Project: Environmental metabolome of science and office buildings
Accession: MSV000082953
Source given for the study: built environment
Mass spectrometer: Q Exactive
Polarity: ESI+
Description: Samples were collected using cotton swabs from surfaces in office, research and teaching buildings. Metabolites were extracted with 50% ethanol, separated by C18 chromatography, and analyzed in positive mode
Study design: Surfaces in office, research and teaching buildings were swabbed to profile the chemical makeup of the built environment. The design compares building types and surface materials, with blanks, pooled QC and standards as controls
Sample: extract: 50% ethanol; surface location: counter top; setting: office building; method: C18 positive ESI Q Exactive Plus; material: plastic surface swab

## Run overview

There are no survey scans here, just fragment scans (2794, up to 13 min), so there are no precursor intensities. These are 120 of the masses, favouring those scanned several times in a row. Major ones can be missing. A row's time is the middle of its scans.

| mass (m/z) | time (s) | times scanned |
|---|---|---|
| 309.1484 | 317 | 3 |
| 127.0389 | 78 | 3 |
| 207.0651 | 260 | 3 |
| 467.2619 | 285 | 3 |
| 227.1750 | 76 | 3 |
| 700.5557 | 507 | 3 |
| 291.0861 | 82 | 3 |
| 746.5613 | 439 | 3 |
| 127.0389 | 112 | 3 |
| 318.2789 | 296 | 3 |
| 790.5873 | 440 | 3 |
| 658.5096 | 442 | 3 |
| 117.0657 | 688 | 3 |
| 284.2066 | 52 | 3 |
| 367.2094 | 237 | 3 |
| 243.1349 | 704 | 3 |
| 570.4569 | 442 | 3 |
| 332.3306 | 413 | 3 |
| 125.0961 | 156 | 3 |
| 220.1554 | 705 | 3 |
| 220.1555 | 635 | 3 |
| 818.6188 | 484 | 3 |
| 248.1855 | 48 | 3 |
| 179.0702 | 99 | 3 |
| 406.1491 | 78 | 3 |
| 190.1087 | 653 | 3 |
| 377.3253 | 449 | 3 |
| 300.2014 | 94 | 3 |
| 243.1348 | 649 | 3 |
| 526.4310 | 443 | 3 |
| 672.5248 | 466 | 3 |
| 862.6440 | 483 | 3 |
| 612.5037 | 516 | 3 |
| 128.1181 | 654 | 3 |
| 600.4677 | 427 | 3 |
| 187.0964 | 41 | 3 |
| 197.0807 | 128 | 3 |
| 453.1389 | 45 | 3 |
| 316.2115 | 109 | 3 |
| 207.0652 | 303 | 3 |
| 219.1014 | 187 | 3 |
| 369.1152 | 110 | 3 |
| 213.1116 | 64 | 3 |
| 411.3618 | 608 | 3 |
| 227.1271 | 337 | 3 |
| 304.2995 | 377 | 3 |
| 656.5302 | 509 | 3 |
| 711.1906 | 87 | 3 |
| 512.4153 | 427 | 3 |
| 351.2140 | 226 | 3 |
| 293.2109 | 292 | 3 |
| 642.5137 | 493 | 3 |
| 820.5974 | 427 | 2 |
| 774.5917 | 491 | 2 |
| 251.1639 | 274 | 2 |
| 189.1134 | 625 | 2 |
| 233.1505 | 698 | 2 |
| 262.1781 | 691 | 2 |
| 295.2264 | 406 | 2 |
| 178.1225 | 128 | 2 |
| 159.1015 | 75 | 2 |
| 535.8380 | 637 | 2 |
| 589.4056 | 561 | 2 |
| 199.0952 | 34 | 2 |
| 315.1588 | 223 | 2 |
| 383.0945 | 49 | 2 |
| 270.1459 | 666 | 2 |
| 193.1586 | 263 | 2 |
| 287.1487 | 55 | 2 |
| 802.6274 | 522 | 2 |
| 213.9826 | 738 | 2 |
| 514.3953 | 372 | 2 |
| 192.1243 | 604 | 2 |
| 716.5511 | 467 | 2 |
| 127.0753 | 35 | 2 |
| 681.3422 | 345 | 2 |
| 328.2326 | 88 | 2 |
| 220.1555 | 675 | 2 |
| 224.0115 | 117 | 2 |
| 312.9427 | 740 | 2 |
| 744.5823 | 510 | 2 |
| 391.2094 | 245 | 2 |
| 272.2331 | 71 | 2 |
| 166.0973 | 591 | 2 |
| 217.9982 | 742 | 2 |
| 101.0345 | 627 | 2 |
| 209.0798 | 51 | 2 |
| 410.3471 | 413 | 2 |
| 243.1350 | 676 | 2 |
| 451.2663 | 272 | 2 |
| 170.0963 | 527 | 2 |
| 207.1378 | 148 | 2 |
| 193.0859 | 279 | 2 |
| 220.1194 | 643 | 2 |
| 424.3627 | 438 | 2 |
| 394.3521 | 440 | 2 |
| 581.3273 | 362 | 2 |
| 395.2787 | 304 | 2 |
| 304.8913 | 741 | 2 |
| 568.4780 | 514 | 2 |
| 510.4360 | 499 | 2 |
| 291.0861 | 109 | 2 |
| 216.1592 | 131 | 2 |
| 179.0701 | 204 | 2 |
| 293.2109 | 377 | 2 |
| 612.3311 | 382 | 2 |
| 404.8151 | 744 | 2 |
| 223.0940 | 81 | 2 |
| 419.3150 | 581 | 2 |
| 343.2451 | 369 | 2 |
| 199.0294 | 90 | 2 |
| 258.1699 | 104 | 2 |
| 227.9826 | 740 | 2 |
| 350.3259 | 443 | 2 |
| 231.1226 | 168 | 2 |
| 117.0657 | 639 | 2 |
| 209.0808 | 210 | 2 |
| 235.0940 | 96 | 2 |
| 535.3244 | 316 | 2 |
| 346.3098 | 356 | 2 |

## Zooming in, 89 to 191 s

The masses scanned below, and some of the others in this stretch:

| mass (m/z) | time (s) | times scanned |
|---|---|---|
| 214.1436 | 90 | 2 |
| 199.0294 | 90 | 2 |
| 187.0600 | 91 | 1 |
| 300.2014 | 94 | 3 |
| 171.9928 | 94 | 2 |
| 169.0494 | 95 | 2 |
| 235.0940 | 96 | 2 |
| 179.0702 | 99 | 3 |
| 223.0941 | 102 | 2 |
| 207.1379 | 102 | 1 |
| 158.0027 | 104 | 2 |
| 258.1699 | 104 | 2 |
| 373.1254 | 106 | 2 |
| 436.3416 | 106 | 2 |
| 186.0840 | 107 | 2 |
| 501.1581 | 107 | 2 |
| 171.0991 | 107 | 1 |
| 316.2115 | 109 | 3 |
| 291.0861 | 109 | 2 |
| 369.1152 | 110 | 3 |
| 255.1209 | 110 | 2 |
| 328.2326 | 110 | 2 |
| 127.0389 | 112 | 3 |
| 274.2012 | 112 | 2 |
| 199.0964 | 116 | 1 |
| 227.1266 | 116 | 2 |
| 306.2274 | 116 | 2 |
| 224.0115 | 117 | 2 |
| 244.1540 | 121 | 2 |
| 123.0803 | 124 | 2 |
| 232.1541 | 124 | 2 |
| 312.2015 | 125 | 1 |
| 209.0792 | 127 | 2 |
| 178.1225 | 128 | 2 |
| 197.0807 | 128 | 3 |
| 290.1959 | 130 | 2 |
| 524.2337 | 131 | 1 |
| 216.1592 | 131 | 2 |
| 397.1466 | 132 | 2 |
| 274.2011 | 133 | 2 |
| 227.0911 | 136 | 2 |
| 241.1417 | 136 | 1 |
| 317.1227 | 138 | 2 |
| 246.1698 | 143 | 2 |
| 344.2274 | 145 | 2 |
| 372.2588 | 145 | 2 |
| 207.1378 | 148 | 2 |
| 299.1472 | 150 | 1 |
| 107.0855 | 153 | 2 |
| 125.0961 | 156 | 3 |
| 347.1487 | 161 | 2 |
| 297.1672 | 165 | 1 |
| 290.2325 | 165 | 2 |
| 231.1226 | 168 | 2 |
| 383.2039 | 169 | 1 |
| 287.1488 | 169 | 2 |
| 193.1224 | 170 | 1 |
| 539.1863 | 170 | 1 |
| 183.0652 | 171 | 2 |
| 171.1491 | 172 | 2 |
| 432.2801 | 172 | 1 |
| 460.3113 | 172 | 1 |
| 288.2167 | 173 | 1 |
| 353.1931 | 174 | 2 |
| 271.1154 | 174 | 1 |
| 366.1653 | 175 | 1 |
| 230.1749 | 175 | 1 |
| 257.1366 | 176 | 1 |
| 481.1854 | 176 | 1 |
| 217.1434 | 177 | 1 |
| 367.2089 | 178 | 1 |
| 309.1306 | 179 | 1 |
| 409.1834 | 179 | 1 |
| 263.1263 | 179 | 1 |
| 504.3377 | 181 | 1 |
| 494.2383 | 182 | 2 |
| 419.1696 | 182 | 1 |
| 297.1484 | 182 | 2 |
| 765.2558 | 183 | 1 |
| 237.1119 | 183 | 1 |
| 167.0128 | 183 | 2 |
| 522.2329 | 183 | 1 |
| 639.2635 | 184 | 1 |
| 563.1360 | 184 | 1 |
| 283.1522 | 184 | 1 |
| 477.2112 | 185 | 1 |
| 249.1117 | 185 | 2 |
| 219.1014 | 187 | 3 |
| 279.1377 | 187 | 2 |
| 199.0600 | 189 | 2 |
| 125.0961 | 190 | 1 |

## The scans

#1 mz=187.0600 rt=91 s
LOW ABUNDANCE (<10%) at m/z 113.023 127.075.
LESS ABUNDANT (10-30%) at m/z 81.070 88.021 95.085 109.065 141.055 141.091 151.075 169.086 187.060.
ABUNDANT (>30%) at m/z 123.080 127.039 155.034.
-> Peaks explained: 155.034 C7H7O4+, 127.039 C6H7O3+. Likely formula C8H10O5 ([M+H]+, ion C8H11O5+). Estimated probability 0.81.
Candidates for C8H10O5 [M+H]+, with the chance of each:
- methyl 2-(3-methoxy-5-oxo-2H-furan-2-yl)acetate, COC(=O)CC1OC(=O)C=C1OC: 0.18
- other: 0.82

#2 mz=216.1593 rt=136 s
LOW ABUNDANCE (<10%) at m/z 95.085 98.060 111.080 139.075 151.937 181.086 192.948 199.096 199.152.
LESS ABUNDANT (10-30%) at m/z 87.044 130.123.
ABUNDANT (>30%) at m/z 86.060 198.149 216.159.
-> Likely formula C11H21NO3 ([M+H]+, ion C11H22NO3+). Estimated probability 0.94.

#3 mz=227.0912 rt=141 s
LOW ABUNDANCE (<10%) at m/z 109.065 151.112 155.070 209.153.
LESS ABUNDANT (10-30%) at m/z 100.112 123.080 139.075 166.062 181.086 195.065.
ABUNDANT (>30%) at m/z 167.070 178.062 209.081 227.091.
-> The ion is C11H15O5+. Estimated probability 1.00.

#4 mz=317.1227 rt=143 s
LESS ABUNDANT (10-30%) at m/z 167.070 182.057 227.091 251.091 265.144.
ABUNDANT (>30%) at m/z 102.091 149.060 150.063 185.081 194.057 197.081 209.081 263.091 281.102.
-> Likely formula C14H20O8 ([M+H]+, ion C14H21O8+). Estimated probability 0.93.

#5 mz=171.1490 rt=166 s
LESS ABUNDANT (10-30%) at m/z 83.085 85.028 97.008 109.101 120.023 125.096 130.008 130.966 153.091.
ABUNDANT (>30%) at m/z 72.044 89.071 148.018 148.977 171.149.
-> The ion is C9H19N2O+. This scan alone may not settle the call.

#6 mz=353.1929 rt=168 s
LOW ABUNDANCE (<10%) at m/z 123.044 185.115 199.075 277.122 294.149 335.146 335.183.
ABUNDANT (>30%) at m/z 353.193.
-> Losses from the precursor: H2O to 335.183. Tentative composition C17H30NaO6+. This scan alone may not settle the call.

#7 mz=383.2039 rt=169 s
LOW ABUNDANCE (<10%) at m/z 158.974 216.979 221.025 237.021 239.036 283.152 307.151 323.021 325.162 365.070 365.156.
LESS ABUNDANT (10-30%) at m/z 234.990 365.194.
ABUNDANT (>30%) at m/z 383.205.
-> Losses from the precursor: H2O to 365.194. Likely formula C18H32O7 ([M+Na]+, ion C18H32NaO7+).

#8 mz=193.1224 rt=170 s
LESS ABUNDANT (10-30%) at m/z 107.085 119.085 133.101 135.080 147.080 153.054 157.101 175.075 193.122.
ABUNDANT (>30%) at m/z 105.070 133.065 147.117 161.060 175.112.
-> Losses from the precursor: H2O to 175.112, 2 H2O to 157.101, CH2O2 to 147.117, C2H4O2 to 133.101. The ion is C12H17O2+. Estimated probability 0.99.
Candidates for C12H16O2 [M+H]+, with the chance of each:
- Senkyunolide A, CCCCC1OC(=O)C2=C1CCC=C2: 0.11
- other: 0.89

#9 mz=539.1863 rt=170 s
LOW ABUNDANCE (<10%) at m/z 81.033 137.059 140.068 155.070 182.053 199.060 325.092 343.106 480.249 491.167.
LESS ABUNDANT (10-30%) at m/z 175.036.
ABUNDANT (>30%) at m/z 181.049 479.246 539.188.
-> Likely formula C27H32O10 ([M+Na]+, ion C27H32NaO10+). Estimated probability 0.72.
Candidates for C27H32O10 [M+Na]+, with the chance of each:
- COc1cc(C(O)C(CO)Oc2ccc(C(O)C(CO)c3ccc(O)c(OC)c3)cc2OC)ccc1O: 0.24
- other: 0.76

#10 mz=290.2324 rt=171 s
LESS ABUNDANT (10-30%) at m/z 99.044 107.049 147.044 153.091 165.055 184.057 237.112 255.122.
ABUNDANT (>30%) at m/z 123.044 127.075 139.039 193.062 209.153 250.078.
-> Assigned ions: 209.153 C13H21O2+, 153.091 C9H13O2+, 127.075 C7H11O2+, 123.044 C7H7O2+. Tentative composition C15H32NO4+. Estimated probability 0.56.

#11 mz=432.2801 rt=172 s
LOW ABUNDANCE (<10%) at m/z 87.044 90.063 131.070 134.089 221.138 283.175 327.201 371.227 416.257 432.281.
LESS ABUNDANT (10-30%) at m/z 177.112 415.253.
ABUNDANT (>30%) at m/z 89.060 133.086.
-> Losses from the precursor: NH3 to 415.253. [M+NH4]+ of C18H38O10, probably Nonaethylene glycol, OCCOCCOCCOCCOCCOCCOCCOCCOCCO. Estimated probability 0.88. Class: Organooxygen compounds.
Candidates for C18H38O10 [M+NH4]+, with the chance of each:
- Nonaethylene glycol, OCCOCCOCCOCCOCCOCCOCCOCCOCCO: 0.88
- other: 0.12

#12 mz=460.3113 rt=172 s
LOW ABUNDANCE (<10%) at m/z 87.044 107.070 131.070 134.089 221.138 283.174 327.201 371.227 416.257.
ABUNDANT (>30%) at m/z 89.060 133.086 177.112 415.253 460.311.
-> Losses from the precursor: C2H7N to 415.253. [M+NH4]+ of C20H42O10; best candidate, uncertain: PEG-10EO, CCOCCOCCOCCOCCOCCOCCOCCOCCOCCO. Estimated probability 0.55. Class: Organooxygen compounds.
Candidates for C20H42O10 [M+NH4]+, with the chance of each:
- PEG-10EO, CCOCCOCCOCCOCCOCCOCCOCCOCCOCCO: 0.55
- other: 0.45

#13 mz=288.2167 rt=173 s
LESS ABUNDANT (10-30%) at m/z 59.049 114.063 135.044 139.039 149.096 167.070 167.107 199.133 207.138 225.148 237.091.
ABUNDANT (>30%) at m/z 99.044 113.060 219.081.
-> Tentative composition C15H30NO4+. This scan alone may not settle the call. Estimated probability 0.69.

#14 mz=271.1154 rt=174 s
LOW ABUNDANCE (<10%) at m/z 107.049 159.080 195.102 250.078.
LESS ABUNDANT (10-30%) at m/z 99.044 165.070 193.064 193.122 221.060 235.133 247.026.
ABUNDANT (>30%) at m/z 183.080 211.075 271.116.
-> The ion is C11H20NaO6+. This ion alone may not settle the call. Some main peaks are unassigned, so the spectrum may be mixed.

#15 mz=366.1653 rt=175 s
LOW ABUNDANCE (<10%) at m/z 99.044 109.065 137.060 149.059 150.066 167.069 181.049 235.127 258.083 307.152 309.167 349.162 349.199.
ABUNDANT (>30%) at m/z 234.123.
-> Losses from the precursor: C5H8O4 to 234.123. Tentative formulas, best first: C17H24N3O6+, score 0.66. The first would be C17H23N3O6 as [M+H]+. If C17H24N3O6+: assigned product ions: 234.123 C12H16N3O2+, 137.060 C8H9O2+.

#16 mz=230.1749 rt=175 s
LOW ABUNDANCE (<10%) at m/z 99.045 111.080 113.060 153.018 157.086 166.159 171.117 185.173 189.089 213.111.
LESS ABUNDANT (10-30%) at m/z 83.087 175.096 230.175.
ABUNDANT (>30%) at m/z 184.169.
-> Losses from the precursor: CH2O2 to 184.169. Tentative composition C12H24NO3+. This spectrum alone may not be enough to confirm it. Estimated probability 0.84.

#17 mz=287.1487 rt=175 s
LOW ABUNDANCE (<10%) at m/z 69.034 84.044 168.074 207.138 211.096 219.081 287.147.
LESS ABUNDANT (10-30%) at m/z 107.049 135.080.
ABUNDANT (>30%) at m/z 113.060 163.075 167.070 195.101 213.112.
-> Assigned ions: 213.112 C11H17O4+, 195.101 C11H15O3+, 167.070 C9H11O3+, 135.080 C9H11O+, 113.060 C6H9O2+, 107.049 C7H7O+. Tentative composition C14H23O6+. Estimated probability 0.64.
Candidates for C14H22O6 [M+H]+, with the chance of each:
- C=C(C)C(=O)OCCOCCOCCOC(=O)C(=C)C: 0.11
- other: 0.89

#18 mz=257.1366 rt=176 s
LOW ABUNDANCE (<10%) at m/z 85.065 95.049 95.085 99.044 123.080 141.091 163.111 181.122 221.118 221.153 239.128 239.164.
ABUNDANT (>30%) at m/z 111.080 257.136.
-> Low-mass fragments fit 141.091 C8H13O2+, 123.080 C8H11O+, 111.080 C7H11O+, 99.044 C5H7O2+, 95.049 C6H7O+. Tentative formulas, best first: C11H22NaO5+, score 0.10.

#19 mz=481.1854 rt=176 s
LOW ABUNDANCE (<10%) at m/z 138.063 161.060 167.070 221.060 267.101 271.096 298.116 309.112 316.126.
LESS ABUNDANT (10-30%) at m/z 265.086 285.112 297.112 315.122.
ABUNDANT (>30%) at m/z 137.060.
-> Tentative composition C27H29O8+. Estimated probability 0.86.

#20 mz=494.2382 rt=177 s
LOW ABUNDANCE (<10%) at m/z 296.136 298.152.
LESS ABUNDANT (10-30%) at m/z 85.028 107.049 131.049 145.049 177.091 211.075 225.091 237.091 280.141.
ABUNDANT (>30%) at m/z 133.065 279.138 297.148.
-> Likely formula C25H32O9 ([M+NH4]+, ion C25H36NO9+). Estimated probability 0.96.

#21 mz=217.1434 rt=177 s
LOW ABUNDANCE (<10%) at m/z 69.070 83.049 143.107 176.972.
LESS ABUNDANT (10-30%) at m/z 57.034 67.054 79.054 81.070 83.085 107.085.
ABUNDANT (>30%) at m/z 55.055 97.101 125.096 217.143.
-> A weak lead: MG 8:0;O, C11H22O5, [M+H-H2O]+. Estimated probability 0.78.

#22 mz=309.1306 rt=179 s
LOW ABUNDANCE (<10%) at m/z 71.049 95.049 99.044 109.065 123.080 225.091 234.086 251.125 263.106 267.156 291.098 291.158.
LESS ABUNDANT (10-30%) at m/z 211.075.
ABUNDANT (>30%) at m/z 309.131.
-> The ion is C14H22NaO6+. This scan alone may not settle the call.

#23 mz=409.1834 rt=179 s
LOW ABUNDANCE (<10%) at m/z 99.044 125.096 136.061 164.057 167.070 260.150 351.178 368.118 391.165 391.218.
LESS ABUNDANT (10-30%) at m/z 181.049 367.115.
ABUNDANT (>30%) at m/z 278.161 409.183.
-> Fragment formulas: 181.049 C9H9O4+, 167.070 C9H11O3+. Tentative composition C19H30NaO8+.

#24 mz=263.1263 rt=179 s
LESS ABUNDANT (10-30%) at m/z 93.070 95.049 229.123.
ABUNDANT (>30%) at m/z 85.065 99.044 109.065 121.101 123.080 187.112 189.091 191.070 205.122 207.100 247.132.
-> Tentative composition C13H20NaO4+. This ion alone may not settle the call. Estimated probability 0.75.

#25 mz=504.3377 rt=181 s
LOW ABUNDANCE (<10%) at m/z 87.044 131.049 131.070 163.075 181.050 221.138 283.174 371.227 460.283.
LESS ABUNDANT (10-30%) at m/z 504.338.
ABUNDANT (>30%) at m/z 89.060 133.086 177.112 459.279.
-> Losses from the precursor: C2H7N to 459.279. [M+NH4]+ of C22H46O11; best candidate, uncertain: CCOCCOCCOCCOCCOCCOCCOCCOCCOCCOCCO. Estimated probability 0.63.
Candidates for C22H46O11 [M+NH4]+, with the chance of each:
- CCOCCOCCOCCOCCOCCOCCOCCOCCOCCOCCO: 0.63
- OCCOCCOCCOCCOCCCCOCCOCCOCCOCCOCCO: 0.03
- other: 0.34

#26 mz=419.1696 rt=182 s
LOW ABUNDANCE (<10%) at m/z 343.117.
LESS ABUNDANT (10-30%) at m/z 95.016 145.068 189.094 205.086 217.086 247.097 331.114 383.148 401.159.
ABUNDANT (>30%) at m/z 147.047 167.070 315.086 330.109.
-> Losses from the precursor: H2O to 401.159, 2 H2O to 383.148. [M+H]+ of C22H26O8; probably syringaresinol, COc1cc(C2OCC3C(c4cc(OC)c(O)c(OC)c4)OCC23)cc(OC)c1O or a near isomer. Estimated probability 0.78.
Candidates for C22H26O8 [M+H]+, with the chance of each:
- syringaresinol, COc1cc(C2OCC3C(c4cc(OC)c(O)c(OC)c4)OCC23)cc(OC)c1O: 0.42
- other: 0.58

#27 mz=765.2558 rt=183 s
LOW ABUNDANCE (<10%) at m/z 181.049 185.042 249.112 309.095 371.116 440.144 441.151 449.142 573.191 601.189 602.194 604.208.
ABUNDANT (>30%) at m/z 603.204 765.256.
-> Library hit: Eleutheroside E; C34H46O18; [M+Na]+; COc1cc(C2OCC3C(c4cc(OC)c(OC5OC(CO)C(O)C(O)C5O)c(OC)c4)OCC23)cc(OC)c1OC1OC(CO)C(O)C(O)C1O. Isomers are not excluded.

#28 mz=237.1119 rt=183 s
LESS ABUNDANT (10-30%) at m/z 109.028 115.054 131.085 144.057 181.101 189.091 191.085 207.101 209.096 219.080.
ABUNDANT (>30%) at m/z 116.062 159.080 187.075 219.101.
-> Likely formula C13H16O4 ([M+H]+, ion C13H17O4+). Estimated probability 0.88.

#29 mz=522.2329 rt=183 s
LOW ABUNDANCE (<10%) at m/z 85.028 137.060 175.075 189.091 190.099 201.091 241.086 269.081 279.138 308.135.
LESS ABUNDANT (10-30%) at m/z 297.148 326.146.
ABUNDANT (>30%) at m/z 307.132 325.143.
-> Likely formula C26H32O10 ([M+NH4]+, ion C26H36NO10+). Estimated probability 0.96.

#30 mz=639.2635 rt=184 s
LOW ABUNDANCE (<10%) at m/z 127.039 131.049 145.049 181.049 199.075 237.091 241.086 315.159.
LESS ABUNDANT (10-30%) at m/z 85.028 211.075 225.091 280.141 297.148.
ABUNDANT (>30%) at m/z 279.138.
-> The ion is C31H43O14+. Estimated probability 0.99.

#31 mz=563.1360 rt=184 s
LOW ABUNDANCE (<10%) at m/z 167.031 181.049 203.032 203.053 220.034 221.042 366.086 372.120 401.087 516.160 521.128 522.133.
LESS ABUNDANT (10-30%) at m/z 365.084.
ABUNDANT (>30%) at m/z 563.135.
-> [M+Na]+ of C24H28O14; a weak lead is COc1cc(C(=O)OCC2OC(Oc3c(OC)cc(C(=O)O)cc3OC)C(O)C(O)C2O)cc(OC)c1O or something close to it. Estimated probability 0.52. Class: Tannins.
Candidates for C24H28O14 [M+Na]+, with the chance of each:
- COc1cc(C(=O)OCC2OC(Oc3c(OC)cc(C(=O)O)cc3OC)C(O)C(O)C2O)cc(OC)c1O: 0.40
- COc1cc(C(=O)OCC2OC(OC(=O)c3cc(OC)c(O)c(OC)c3)C(O)C(O)C2O)cc(OC)c1O: 0.16
- other: 0.44

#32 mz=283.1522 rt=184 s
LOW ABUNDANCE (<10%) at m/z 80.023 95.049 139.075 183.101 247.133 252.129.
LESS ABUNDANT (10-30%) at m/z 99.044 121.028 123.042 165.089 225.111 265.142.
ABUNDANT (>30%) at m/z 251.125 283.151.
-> Losses from the precursor: H2O to 265.142, CH4O to 251.125. Low-mass fragments fit 99.044 C5H7O2+, 95.049 C6H7O+. Tentative formulas, best first: C13H24NaO5+, score 0.16.

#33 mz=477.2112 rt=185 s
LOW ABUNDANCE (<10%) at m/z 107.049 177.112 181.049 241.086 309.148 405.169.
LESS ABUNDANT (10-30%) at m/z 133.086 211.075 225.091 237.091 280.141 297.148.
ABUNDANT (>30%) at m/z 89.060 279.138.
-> Comes out with scan 20, and the two masses fit one molecule, C25H32O9, as [M+NH4]+ there and [M+H]+ here. So this ion is probably C25H33O9+.

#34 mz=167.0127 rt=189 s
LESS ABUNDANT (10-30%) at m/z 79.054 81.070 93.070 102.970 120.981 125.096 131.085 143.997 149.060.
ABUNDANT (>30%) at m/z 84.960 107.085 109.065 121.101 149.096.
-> Reads as calcium adduct ion (CaC5H7N2O2+). Estimated probability 0.54.

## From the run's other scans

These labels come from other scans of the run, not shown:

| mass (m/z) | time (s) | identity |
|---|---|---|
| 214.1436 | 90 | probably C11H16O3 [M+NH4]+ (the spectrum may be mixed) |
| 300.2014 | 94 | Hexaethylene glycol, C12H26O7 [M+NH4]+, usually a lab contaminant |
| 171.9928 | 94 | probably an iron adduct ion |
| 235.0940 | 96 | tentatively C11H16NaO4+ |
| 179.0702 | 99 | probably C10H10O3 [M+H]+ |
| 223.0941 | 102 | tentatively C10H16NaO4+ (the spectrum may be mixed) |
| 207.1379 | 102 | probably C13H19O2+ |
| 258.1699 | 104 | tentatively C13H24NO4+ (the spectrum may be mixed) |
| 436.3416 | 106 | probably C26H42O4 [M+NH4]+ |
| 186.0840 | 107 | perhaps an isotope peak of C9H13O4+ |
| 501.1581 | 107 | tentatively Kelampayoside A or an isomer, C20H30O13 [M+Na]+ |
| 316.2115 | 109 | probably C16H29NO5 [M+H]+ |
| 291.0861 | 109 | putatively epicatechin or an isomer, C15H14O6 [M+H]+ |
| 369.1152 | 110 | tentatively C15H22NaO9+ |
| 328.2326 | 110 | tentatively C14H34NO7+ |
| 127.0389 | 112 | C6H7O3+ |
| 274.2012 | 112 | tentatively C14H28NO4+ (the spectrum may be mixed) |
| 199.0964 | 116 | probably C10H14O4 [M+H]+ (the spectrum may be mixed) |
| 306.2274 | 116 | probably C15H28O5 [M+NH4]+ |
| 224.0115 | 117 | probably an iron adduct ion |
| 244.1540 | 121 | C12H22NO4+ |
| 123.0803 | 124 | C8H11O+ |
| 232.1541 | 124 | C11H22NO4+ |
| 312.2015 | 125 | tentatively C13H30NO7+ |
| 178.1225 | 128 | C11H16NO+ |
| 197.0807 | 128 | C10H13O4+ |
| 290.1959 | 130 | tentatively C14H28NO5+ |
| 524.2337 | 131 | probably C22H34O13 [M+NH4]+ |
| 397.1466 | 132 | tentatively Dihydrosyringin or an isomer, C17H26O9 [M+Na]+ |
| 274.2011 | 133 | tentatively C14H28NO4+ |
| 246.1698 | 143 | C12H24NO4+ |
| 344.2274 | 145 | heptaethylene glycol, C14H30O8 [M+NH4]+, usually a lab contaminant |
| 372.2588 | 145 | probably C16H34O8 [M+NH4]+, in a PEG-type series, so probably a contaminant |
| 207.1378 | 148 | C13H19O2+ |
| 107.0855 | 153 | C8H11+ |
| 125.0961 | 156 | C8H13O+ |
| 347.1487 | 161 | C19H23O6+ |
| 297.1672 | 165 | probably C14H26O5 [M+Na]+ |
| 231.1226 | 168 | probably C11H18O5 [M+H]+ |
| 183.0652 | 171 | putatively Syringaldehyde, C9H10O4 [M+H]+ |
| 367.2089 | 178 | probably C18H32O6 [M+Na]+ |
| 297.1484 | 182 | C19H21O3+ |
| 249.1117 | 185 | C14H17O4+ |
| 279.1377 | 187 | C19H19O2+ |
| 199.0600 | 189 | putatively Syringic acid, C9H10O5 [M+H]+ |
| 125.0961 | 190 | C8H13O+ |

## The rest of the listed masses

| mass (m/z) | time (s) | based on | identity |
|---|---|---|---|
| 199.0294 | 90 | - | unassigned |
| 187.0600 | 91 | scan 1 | probably C8H10O5 [M+H]+ |
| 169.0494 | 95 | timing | probably [M+H-H2O]+ of the molecule that gives 187.0600 (C8H10O5) |
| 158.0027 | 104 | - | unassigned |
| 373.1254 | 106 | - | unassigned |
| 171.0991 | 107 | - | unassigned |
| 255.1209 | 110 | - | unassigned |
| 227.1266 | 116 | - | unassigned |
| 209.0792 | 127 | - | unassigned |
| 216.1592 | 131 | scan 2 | probably C11H21NO3 [M+H]+ |
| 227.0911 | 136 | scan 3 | C11H15O5+ |
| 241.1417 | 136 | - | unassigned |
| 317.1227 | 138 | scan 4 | probably C14H20O8 [M+H]+ |
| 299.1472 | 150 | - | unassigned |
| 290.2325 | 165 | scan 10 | tentatively C15H32NO4+ |
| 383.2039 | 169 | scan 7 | probably C18H32O7 [M+Na]+ |
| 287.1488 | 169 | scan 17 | tentatively C14H23O6+ |
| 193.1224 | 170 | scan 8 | C12H17O2+ |
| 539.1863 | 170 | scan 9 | probably C27H32O10 [M+Na]+ |
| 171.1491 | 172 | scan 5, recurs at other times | probably C9H19N2O+ (perhaps background, or a peak's tail) |
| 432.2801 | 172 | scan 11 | likely Nonaethylene glycol, C18H38O10 [M+NH4]+, usually a lab contaminant |
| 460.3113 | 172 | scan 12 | tentatively PEG-10EO, C20H42O10 [M+NH4]+, usually a lab contaminant |
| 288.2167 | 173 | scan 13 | tentatively C15H30NO4+ |
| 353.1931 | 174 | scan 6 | tentatively C17H30NaO6+ |
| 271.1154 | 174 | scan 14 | probably C11H20NaO6+ (the spectrum may be mixed) |
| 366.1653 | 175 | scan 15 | unassigned |
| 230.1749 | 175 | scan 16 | tentatively C12H24NO3+ |
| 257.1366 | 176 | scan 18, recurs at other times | unassigned (perhaps background, or a peak's tail) |
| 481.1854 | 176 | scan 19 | tentatively C27H29O8+ |
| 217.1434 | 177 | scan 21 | tentatively MG 8:0;O, C11H22O5 [M+H-H2O]+ |
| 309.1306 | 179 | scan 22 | probably C14H22NaO6+ |
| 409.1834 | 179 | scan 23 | tentatively C19H30NaO8+ |
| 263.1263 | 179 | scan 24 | tentatively C13H20NaO4+ |
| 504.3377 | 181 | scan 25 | tentatively CCOCCOCCOCCOCCOCCOCCOCCOCCOCCOCCO, C22H46O11 [M+NH4]+, usually a lab contaminant |
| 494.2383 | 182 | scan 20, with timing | probably [M+NH4]+ of the molecule that gives 477.2112 (C25H32O9) |
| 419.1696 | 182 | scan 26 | likely syringaresinol or an isomer, C22H26O8 [M+H]+ |
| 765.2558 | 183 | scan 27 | putatively Eleutheroside E or an isomer, C34H46O18 [M+Na]+ |
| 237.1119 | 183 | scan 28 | probably C13H16O4 [M+H]+ |
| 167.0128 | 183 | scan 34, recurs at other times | probably a calcium adduct ion (perhaps background, or a peak's tail) |
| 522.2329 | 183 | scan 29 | probably C26H32O10 [M+NH4]+ |
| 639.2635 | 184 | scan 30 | C31H43O14+ |
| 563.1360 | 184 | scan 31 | tentatively COc1cc(C(=O)OCC2OC(Oc3c(OC)cc(C(=O)O)cc3OC)C(O)C(O)C2O)cc(OC)c1O or an isomer, C24H28O14 [M+Na]+ |
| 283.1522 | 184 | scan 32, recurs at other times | unassigned (perhaps background, or a peak's tail) |
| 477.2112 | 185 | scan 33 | probably C25H32O9 [M+H]+ |
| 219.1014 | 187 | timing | probably [M+H-H2O]+ of the molecule that gives 237.1119 (C13H16O4) |

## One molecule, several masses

- At 91 s, 2 masses probably come from one molecule, C8H10O5: 187.0600 [M+H]+ and 169.0494 [M+H-H2O]+.
- At 183 s, 2 masses probably come from one molecule, C13H16O4: 237.1119 [M+H]+ and 219.1014 [M+H-H2O]+.
- At 185 s, 2 masses probably come from one molecule, C25H32O9: 477.2112 [M+H]+ and 494.2383 [M+NH4]+.